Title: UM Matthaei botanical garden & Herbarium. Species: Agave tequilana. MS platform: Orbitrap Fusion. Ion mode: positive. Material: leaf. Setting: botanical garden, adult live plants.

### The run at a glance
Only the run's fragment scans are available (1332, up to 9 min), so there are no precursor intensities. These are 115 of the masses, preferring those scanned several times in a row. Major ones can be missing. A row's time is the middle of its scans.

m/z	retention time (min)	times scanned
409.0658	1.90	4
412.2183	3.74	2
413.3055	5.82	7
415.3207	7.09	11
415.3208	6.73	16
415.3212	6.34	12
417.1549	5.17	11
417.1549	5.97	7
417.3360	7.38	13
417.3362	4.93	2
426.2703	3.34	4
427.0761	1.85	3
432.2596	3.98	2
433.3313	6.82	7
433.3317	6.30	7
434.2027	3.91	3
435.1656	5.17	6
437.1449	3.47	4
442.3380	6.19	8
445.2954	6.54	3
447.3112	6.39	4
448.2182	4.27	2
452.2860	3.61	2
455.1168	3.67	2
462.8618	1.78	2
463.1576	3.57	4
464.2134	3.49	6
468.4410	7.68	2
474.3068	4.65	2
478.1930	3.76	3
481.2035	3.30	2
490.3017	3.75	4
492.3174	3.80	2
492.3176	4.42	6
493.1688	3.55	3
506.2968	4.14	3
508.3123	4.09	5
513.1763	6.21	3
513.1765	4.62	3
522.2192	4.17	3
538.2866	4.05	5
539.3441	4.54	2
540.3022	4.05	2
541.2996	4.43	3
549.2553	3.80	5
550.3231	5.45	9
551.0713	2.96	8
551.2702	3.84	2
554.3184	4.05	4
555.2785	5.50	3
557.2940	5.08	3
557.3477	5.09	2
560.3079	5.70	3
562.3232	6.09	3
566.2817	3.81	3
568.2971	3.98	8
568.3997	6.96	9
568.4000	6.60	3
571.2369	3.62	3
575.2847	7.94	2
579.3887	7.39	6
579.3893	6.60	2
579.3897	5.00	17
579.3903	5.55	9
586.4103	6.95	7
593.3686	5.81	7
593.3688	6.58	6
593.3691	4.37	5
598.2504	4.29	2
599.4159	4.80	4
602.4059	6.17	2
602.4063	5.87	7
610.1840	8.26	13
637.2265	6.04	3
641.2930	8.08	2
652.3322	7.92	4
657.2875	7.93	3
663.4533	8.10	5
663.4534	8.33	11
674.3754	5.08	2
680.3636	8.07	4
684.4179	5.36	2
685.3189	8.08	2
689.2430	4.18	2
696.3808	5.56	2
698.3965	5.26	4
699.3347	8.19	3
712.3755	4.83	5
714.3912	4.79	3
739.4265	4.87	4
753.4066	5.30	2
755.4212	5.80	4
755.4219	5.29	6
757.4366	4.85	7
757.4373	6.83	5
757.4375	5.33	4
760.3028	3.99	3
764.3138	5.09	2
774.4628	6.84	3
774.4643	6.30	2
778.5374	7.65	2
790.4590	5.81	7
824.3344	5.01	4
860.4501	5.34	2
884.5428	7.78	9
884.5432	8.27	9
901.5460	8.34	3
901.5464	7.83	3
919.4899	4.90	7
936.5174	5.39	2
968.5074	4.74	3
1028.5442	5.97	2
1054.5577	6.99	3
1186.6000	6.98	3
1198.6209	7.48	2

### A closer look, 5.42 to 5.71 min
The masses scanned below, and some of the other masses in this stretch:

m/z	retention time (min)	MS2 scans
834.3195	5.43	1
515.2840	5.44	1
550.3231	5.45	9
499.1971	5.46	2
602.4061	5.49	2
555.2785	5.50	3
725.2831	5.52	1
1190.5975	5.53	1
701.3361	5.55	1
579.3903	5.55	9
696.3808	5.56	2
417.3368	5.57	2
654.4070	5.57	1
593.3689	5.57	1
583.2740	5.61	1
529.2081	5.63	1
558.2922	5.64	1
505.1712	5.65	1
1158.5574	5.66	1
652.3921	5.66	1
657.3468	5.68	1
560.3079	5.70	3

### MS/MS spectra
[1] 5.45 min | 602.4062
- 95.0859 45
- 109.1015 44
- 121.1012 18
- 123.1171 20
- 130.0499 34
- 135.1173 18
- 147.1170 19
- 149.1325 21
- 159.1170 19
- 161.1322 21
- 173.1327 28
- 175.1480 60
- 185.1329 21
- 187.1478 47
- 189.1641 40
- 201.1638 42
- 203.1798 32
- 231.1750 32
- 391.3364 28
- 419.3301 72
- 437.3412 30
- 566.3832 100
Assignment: C35H56NO7+; most likely C35H55NO7 as [M+H]+. No structure assigned. (p = 0.97).
Peak formulas, by exact mass: m/z 95.0859 C7H11+; m/z 109.1015 C8H13+; m/z 121.1012 C9H13+; m/z 123.1171 C9H15+; m/z 130.0499 C5H8NO3+; m/z 135.1173 C10H15+; m/z 147.1170 C11H15+; m/z 149.1325 C11H17+; m/z 159.1170 C12H15+; m/z 161.1322 C12H17+; m/z 173.1327 C13H17+; m/z 175.1480 C13H19+; m/z 185.1329 C14H17+; m/z 187.1478 C14H19+; m/z 189.1641 C14H21+; m/z 201.1638 C15H21+; m/z 203.1798 C15H23+; m/z 231.1750 C16H23O+; m/z 391.3364 C29H43+; m/z 419.3301 C30H43O+; m/z 437.3412 C30H45O2+; m/z 566.3832 C35H52NO5+ (2 H2O lost)

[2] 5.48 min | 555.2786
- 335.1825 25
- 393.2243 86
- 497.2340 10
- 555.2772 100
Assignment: Best ion formula, uncertain: C26H44NaO11+. (p = 0.83).
Peak formulas, by exact mass: m/z 335.1825 C17H28NaO5+; m/z 393.2243 C20H34NaO6+; m/z 555.2772 C26H44NaO11+ precursor

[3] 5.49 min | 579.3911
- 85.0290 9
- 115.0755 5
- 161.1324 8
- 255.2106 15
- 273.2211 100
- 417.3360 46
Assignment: [M+H]+ of C33H54O8; probably Timosaponin a1, CC1CCC2(OC1)OC1CC3C4CCC5CC(OC6OC(CO)C(O)C(O)C6O)CCC5(C)C4CCC3(C)C1C2C or a near isomer. (p = 0.90).
Peak formulas, by exact mass: m/z 85.0290 C4H5O2+; m/z 115.0755 C6H11O2+; m/z 161.1324 C12H17+; m/z 255.2106 C19H27+; m/z 273.2211 C19H29O+; m/z 417.3360 C27H45O3+
Possible structures (probability): Timosaponin a1, CC1CCC2(OC1)OC1CC3C4CCC5CC(OC6OC(CO)C(O)C(O)C6O)CCC5(C)C4CCC3(C)C1C2C as [M+H]+, p=0.50; Asparagoside B, CC(CCC1(O)OC2CC3C4CCC5CC(O)CCC5(C)C4CCC3(C)C2C1C)COC1OC(CO)C(O)C(O)C1O as [M+H-H2O]+, p=0.05; CC1CCC2(OC1)OC1CC3C4CCC5CC(OC(O)C(O)=C(O)C(O)CCO)CCC5(C)C4CCC3(C)C1C2C as [M+H]+, p=0.03; none of these, p=0.42

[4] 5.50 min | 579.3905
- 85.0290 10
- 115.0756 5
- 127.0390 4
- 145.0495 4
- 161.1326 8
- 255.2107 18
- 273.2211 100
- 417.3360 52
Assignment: [M+H]+ of C33H54O8; probably Timosaponin a1, CC1CCC2(OC1)OC1CC3C4CCC5CC(OC6OC(CO)C(O)C(O)C6O)CCC5(C)C4CCC3(C)C1C2C or a near isomer. (p = 0.90).
Peak formulas, by exact mass: m/z 85.0290 C4H5O2+; m/z 115.0756 C6H11O2+; m/z 127.0390 C6H7O3+; m/z 145.0495 C6H9O4+; m/z 161.1326 C12H17+; m/z 255.2107 C19H27+; m/z 273.2211 C19H29O+; m/z 417.3360 C27H45O3+
Possible structures (probability): Timosaponin a1, CC1CCC2(OC1)OC1CC3C4CCC5CC(OC6OC(CO)C(O)C(O)C6O)CCC5(C)C4CCC3(C)C1C2C as [M+H]+, p=0.50; Asparagoside B, CC(CCC1(O)OC2CC3C4CCC5CC(O)CCC5(C)C4CCC3(C)C2C1C)COC1OC(CO)C(O)C(O)C1O as [M+H-H2O]+, p=0.05; CC1CCC2(OC1)OC1CC3C4CCC5CC(OC(O)C(O)=C(O)C(O)CCO)CCC5(C)C4CCC3(C)C1C2C as [M+H]+, p=0.03; none of these, p=0.42

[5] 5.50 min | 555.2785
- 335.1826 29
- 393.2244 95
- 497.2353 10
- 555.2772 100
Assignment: Best ion formula, uncertain: C26H44NaO11+. (p = 0.83).
Peak formulas, by exact mass: m/z 335.1826 C17H28NaO5+; m/z 393.2244 C20H34NaO6+; m/z 497.2353 C23H38NaO10+ (C3H6O lost); m/z 555.2772 C26H44NaO11+ precursor

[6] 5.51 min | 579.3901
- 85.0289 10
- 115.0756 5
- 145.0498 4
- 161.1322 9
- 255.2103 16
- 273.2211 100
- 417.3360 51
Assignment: [M+H]+ of C33H54O8; probably Timosaponin a1, CC1CCC2(OC1)OC1CC3C4CCC5CC(OC6OC(CO)C(O)C(O)C6O)CCC5(C)C4CCC3(C)C1C2C or a near isomer. (p = 0.89).
Peak formulas, by exact mass: m/z 85.0289 C4H5O2+; m/z 115.0756 C6H11O2+; m/z 145.0498 C6H9O4+; m/z 161.1322 C12H17+; m/z 255.2103 C19H27+; m/z 273.2211 C19H29O+; m/z 417.3360 C27H45O3+
Possible structures (probability): Timosaponin a1, CC1CCC2(OC1)OC1CC3C4CCC5CC(OC6OC(CO)C(O)C(O)C6O)CCC5(C)C4CCC3(C)C1C2C as [M+H]+, p=0.49; Asparagoside B, CC(CCC1(O)OC2CC3C4CCC5CC(O)CCC5(C)C4CCC3(C)C2C1C)COC1OC(CO)C(O)C(O)C1O as [M+H-H2O]+, p=0.05; CC1CCC2(OC1)OC1CC3C4CCC5CC(OC(O)C(O)=C(O)C(O)CCO)CCC5(C)C4CCC3(C)C1C2C as [M+H]+, p=0.03; none of these, p=0.43

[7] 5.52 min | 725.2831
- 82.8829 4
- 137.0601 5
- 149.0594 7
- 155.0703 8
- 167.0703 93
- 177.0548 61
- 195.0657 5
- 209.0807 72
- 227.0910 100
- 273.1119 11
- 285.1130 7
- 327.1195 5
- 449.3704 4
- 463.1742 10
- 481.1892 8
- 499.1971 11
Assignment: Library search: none. Formula candidates: C39H41N4O10+ 0.10. Low-mass fragments fit 167.0703 C9H11O3+, 155.0703 C8H11O3+.

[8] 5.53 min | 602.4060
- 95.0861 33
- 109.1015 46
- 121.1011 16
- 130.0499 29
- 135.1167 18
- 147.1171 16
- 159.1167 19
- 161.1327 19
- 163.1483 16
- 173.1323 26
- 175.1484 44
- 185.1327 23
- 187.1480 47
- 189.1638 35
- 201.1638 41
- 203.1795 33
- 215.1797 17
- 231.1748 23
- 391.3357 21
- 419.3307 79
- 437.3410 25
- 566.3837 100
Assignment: C35H56NO7+; most likely C35H55NO7 as [M+H]+. No structure assigned. (p = 0.97).
Peak formulas, by exact mass: m/z 95.0861 C7H11+; m/z 109.1015 C8H13+; m/z 121.1011 C9H13+; m/z 130.0499 C5H8NO3+; m/z 135.1167 C10H15+; m/z 147.1171 C11H15+; m/z 159.1167 C12H15+; m/z 161.1327 C12H17+; m/z 163.1483 C12H19+; m/z 173.1323 C13H17+; m/z 175.1484 C13H19+; m/z 185.1327 C14H17+; m/z 187.1480 C14H19+; m/z 189.1638 C14H21+; m/z 201.1638 C15H21+; m/z 203.1795 C15H23+; m/z 215.1797 C16H23+; m/z 231.1748 C16H23O+; m/z 391.3357 C29H43+; m/z 419.3307 C30H43O+; m/z 437.3410 C30H45O2+; m/z 566.3837 C35H52NO5+ (2 H2O lost)

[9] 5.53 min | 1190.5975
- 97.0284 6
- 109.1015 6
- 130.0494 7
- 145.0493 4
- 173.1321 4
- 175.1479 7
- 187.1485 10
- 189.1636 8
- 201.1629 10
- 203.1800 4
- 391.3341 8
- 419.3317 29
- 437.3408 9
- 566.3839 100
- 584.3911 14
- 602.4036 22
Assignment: Best ion formula, uncertain: C57H92NO25+. Some main peaks are unassigned, so the spectrum may be mixed.

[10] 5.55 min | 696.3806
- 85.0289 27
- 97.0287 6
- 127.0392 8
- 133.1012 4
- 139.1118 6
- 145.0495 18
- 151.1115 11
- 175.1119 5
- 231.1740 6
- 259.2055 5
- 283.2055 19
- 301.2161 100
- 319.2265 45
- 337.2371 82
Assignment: C32H58NO15+; most likely C32H54O15 as [M+NH4]+. No structure assigned. (p = 0.97).
Peak formulas, by exact mass: m/z 85.0289 C4H5O2+; m/z 97.0287 C5H5O2+; m/z 127.0392 C6H7O3+; m/z 133.1012 C10H13+; m/z 139.1118 C9H15O+; m/z 145.0495 C6H9O4+; m/z 151.1115 C10H15O+; m/z 175.1119 C12H15O+; m/z 231.1740 C16H23O+; m/z 259.2055 C18H27O+; m/z 283.2055 C20H27O+; m/z 301.2161 C20H29O2+; m/z 319.2265 C20H31O3+; m/z 337.2371 C20H33O4+

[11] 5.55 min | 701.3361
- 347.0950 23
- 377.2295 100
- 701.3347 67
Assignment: Elutes with scan 10, and the two masses fit one molecule, C32H54O15, as [M+NH4]+ there and [M+Na]+ here. The ion is then C32H54NaO15+.
Peak formulas, by exact mass: m/z 347.0950 C12H20NaO10+; m/z 377.2295 C20H34NaO5+; m/z 701.3347 C32H54NaO15+ precursor

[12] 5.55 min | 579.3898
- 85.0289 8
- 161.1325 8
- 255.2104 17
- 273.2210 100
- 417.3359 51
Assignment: [M+H]+ of C33H54O8; probably Timosaponin a1, CC1CCC2(OC1)OC1CC3C4CCC5CC(OC6OC(CO)C(O)C(O)C6O)CCC5(C)C4CCC3(C)C1C2C or a near isomer. (p = 0.90).
Peak formulas, by exact mass: m/z 85.0289 C4H5O2+; m/z 161.1325 C12H17+; m/z 255.2104 C19H27+; m/z 273.2210 C19H29O+; m/z 417.3359 C27H45O3+
Possible structures (probability): Timosaponin a1, CC1CCC2(OC1)OC1CC3C4CCC5CC(OC6OC(CO)C(O)C(O)C6O)CCC5(C)C4CCC3(C)C1C2C as [M+H]+, p=0.50; Asparagoside B, CC(CCC1(O)OC2CC3C4CCC5CC(O)CCC5(C)C4CCC3(C)C2C1C)COC1OC(CO)C(O)C(O)C1O as [M+H-H2O]+, p=0.05; CC1CCC2(OC1)OC1CC3C4CCC5CC(OC(O)C(O)=C(O)C(O)CCO)CCC5(C)C4CCC3(C)C1C2C as [M+H]+, p=0.03; none of these, p=0.42

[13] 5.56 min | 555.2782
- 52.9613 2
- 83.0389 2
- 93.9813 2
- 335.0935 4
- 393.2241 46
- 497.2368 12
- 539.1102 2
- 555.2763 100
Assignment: Best ion formula, uncertain: C26H44NaO11+. (p = 0.81).
Peak formulas, by exact mass: m/z 393.2241 C20H34NaO6+; m/z 555.2763 C26H44NaO11+ precursor

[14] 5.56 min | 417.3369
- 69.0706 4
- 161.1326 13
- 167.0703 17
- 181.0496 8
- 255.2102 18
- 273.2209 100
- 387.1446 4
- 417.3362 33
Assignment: Formula C27H44O3, ion [M+H]+. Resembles Tigogenin (CC1CCC2(OC1)OC1CC3C4CCC5CC(O)CCC5(C)C4CCC3(C)C1C2C) but not peak for peak; possibly an isomer.
Peak formulas, by exact mass: m/z 69.0706 C5H9+; m/z 161.1326 C12H17+; m/z 255.2102 C19H27+; m/z 273.2209 C19H29O+; m/z 417.3362 C27H45O3+ precursor

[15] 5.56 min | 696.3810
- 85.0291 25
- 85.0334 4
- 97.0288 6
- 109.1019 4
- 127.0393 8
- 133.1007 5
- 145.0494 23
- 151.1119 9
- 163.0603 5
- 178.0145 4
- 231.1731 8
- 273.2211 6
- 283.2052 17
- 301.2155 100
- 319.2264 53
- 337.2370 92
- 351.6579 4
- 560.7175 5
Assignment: C32H58NO15+; most likely C32H54O15 as [M+NH4]+. No structure assigned. (p = 0.98).
Peak formulas, by exact mass: m/z 85.0291 C4H5O2+; m/z 97.0288 C5H5O2+; m/z 109.1019 C8H13+; m/z 127.0393 C6H7O3+; m/z 133.1007 C10H13+; m/z 145.0494 C6H9O4+; m/z 151.1119 C10H15O+; m/z 163.0603 C6H11O5+; m/z 273.2211 C19H29O+; m/z 283.2052 C20H27O+; m/z 301.2155 C20H29O2+; m/z 319.2264 C20H31O3+; m/z 337.2370 C20H33O4+

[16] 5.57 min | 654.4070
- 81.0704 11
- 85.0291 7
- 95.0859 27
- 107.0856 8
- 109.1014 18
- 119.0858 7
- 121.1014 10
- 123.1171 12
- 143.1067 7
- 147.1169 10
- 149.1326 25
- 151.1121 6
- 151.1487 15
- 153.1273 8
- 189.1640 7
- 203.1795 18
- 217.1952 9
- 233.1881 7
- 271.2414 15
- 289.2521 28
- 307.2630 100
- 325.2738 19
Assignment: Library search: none. Formula candidates: C31H60NO13+ 0.62. The first would be C31H56O13 as [M+NH4]+. Under C31H60NO13+: fragments: 325.2738 C20H37O3+, 307.2630 C20H35O2+, 289.2521 C20H33O+, 271.2414 C20H31+, 217.1952 C16H25+, 203.1795 C15H23+, 189.1640 C14H21+, 153.1273 C10H17O+, 151.1487 C11H19+, 151.1121 C10H15O+, 149.1326 C11H17+, 147.1169 C11H15+, 143.1067 C8H15O2+, 123.1171 C9H15+, 121.1014 C9H13+, 119.0858 C9H11+, 109.1014 C8H13+, 107.0856 C8H11+, 95.0859 C7H11+, 85.0291 C4H5O2+, 81.0704 C6H9+.

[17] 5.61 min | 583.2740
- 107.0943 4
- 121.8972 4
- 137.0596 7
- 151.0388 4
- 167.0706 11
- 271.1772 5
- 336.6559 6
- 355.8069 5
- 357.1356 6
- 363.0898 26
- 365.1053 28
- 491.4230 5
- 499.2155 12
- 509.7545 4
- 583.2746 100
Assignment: Best ion formula, uncertain: C29H43O12+. This scan alone may not settle the call.

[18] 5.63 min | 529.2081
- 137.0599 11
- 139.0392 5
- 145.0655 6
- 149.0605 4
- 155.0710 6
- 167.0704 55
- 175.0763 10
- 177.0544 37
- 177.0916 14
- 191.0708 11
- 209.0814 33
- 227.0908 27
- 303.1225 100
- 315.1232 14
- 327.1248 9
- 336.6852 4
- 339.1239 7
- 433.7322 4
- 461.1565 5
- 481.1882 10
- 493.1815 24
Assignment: Best ion formula, uncertain: C28H33O10+. This ion alone may not settle the call. (p = 0.51).
Peak formulas, by exact mass: m/z 137.0599 C8H9O2+; m/z 139.0392 C7H7O3+; m/z 145.0655 C10H9O+; m/z 149.0605 C9H9O2+; m/z 155.0710 C8H11O3+; m/z 167.0704 C9H11O3+; m/z 175.0763 C11H11O2+; m/z 177.0544 C10H9O3+; m/z 177.0916 C11H13O2+; m/z 191.0708 C11H11O3+; m/z 209.0814 C11H13O4+; m/z 227.0908 C11H15O5+; m/z 303.1225 C17H19O5+; m/z 315.1232 C18H19O5+

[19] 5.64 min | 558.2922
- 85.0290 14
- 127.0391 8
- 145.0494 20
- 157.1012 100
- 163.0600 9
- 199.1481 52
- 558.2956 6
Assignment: Best ion formula, uncertain: C27H44NO11+. This ion alone may not settle the call. (p = 0.55).
Peak formulas, by exact mass: m/z 85.0290 C4H5O2+; m/z 127.0391 C6H7O3+; m/z 145.0494 C6H9O4+; m/z 157.1012 C12H13+; m/z 163.0600 C6H11O5+; m/z 199.1481 C15H19+; m/z 558.2956 C27H44NO11+ precursor

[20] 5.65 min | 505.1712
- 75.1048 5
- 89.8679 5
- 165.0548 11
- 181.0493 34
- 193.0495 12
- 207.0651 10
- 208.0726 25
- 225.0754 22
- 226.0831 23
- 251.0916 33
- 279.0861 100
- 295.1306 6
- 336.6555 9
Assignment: Best ion formula, uncertain: C25H29O11+. (p = 0.82).
Peak formulas, by exact mass: m/z 165.0548 C9H9O3+; m/z 181.0493 C9H9O4+; m/z 193.0495 C10H9O4+; m/z 207.0651 C11H11O4+; m/z 208.0726 C11H12O4+•; m/z 225.0754 C11H13O5+; m/z 226.0831 C11H14O5+•; m/z 251.0916 C13H15O5+; m/z 279.0861 C14H15O6+

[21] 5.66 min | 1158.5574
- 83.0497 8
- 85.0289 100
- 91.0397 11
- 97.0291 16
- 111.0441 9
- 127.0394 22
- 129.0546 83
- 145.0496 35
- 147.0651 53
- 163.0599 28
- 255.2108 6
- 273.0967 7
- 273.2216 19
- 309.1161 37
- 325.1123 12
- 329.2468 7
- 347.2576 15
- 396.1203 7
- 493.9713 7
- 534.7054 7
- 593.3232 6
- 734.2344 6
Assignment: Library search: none. Formula: undetermined. Low-mass fragments fit 163.0599 C6H11O5+, 147.0651 C6H11O4+, 145.0496 C6H9O4+, 129.0546 C6H9O3+, 127.0394 C6H7O3+, 111.0441 C6H7O2+. Possible markers: 163.0599 (hexose oxonium).

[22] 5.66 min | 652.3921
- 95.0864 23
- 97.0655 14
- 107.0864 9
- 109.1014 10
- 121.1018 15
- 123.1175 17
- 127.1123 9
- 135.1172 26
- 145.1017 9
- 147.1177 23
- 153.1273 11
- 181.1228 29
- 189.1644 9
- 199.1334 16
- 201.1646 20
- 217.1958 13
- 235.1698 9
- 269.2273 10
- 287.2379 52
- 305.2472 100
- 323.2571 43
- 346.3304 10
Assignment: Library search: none. Formula: undetermined. Low-mass fragments fit 153.1273 C10H17O+, 135.1172 C10H15+, 109.1014 C8H13+.

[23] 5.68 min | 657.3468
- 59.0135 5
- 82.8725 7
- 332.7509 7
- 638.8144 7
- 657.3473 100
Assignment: Best ion formula, uncertain: C33H53O13+. This scan alone may not settle the call.

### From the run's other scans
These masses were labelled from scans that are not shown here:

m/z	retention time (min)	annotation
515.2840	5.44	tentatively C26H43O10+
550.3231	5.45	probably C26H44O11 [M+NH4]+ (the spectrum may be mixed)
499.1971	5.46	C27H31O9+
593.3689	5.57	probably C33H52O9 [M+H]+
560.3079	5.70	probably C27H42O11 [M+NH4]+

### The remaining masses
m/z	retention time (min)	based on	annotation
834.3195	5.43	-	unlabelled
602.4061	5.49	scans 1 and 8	probably C35H55NO7 [M+H]+
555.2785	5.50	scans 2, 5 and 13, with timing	probably [M+Na]+ of the molecule that gives 550.3231 (C26H44O11)
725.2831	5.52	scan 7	unlabelled
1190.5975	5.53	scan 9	tentatively C57H92NO25+ (the spectrum may be mixed)
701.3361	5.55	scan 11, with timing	probably [M+Na]+ of the molecule that gives 696.3808 (C32H54O15)
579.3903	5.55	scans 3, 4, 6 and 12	likely Timosaponin a1 or an isomer, C33H54O8 [M+H]+
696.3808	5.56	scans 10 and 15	probably C32H54O15 [M+NH4]+
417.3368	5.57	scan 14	tentatively Tigogenin or an isomer, C27H44O3 [M+H]+
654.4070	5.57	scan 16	unlabelled
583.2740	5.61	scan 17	tentatively C29H43O12+
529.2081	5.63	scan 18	tentatively C28H33O10+
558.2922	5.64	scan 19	tentatively C27H44NO11+
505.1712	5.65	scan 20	tentatively C25H29O11+
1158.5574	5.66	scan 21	unlabelled
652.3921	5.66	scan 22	unlabelled
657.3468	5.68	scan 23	tentatively C33H53O13+

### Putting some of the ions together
- At 5.45 min, 2 masses probably come from one molecule, C26H44O11: 550.3231 [M+NH4]+ and 555.2785 [M+Na]+.
- At 5.56 min, 2 masses probably come from one molecule, C32H54O15: 696.3808 [M+NH4]+ and 701.3361 [M+Na]+.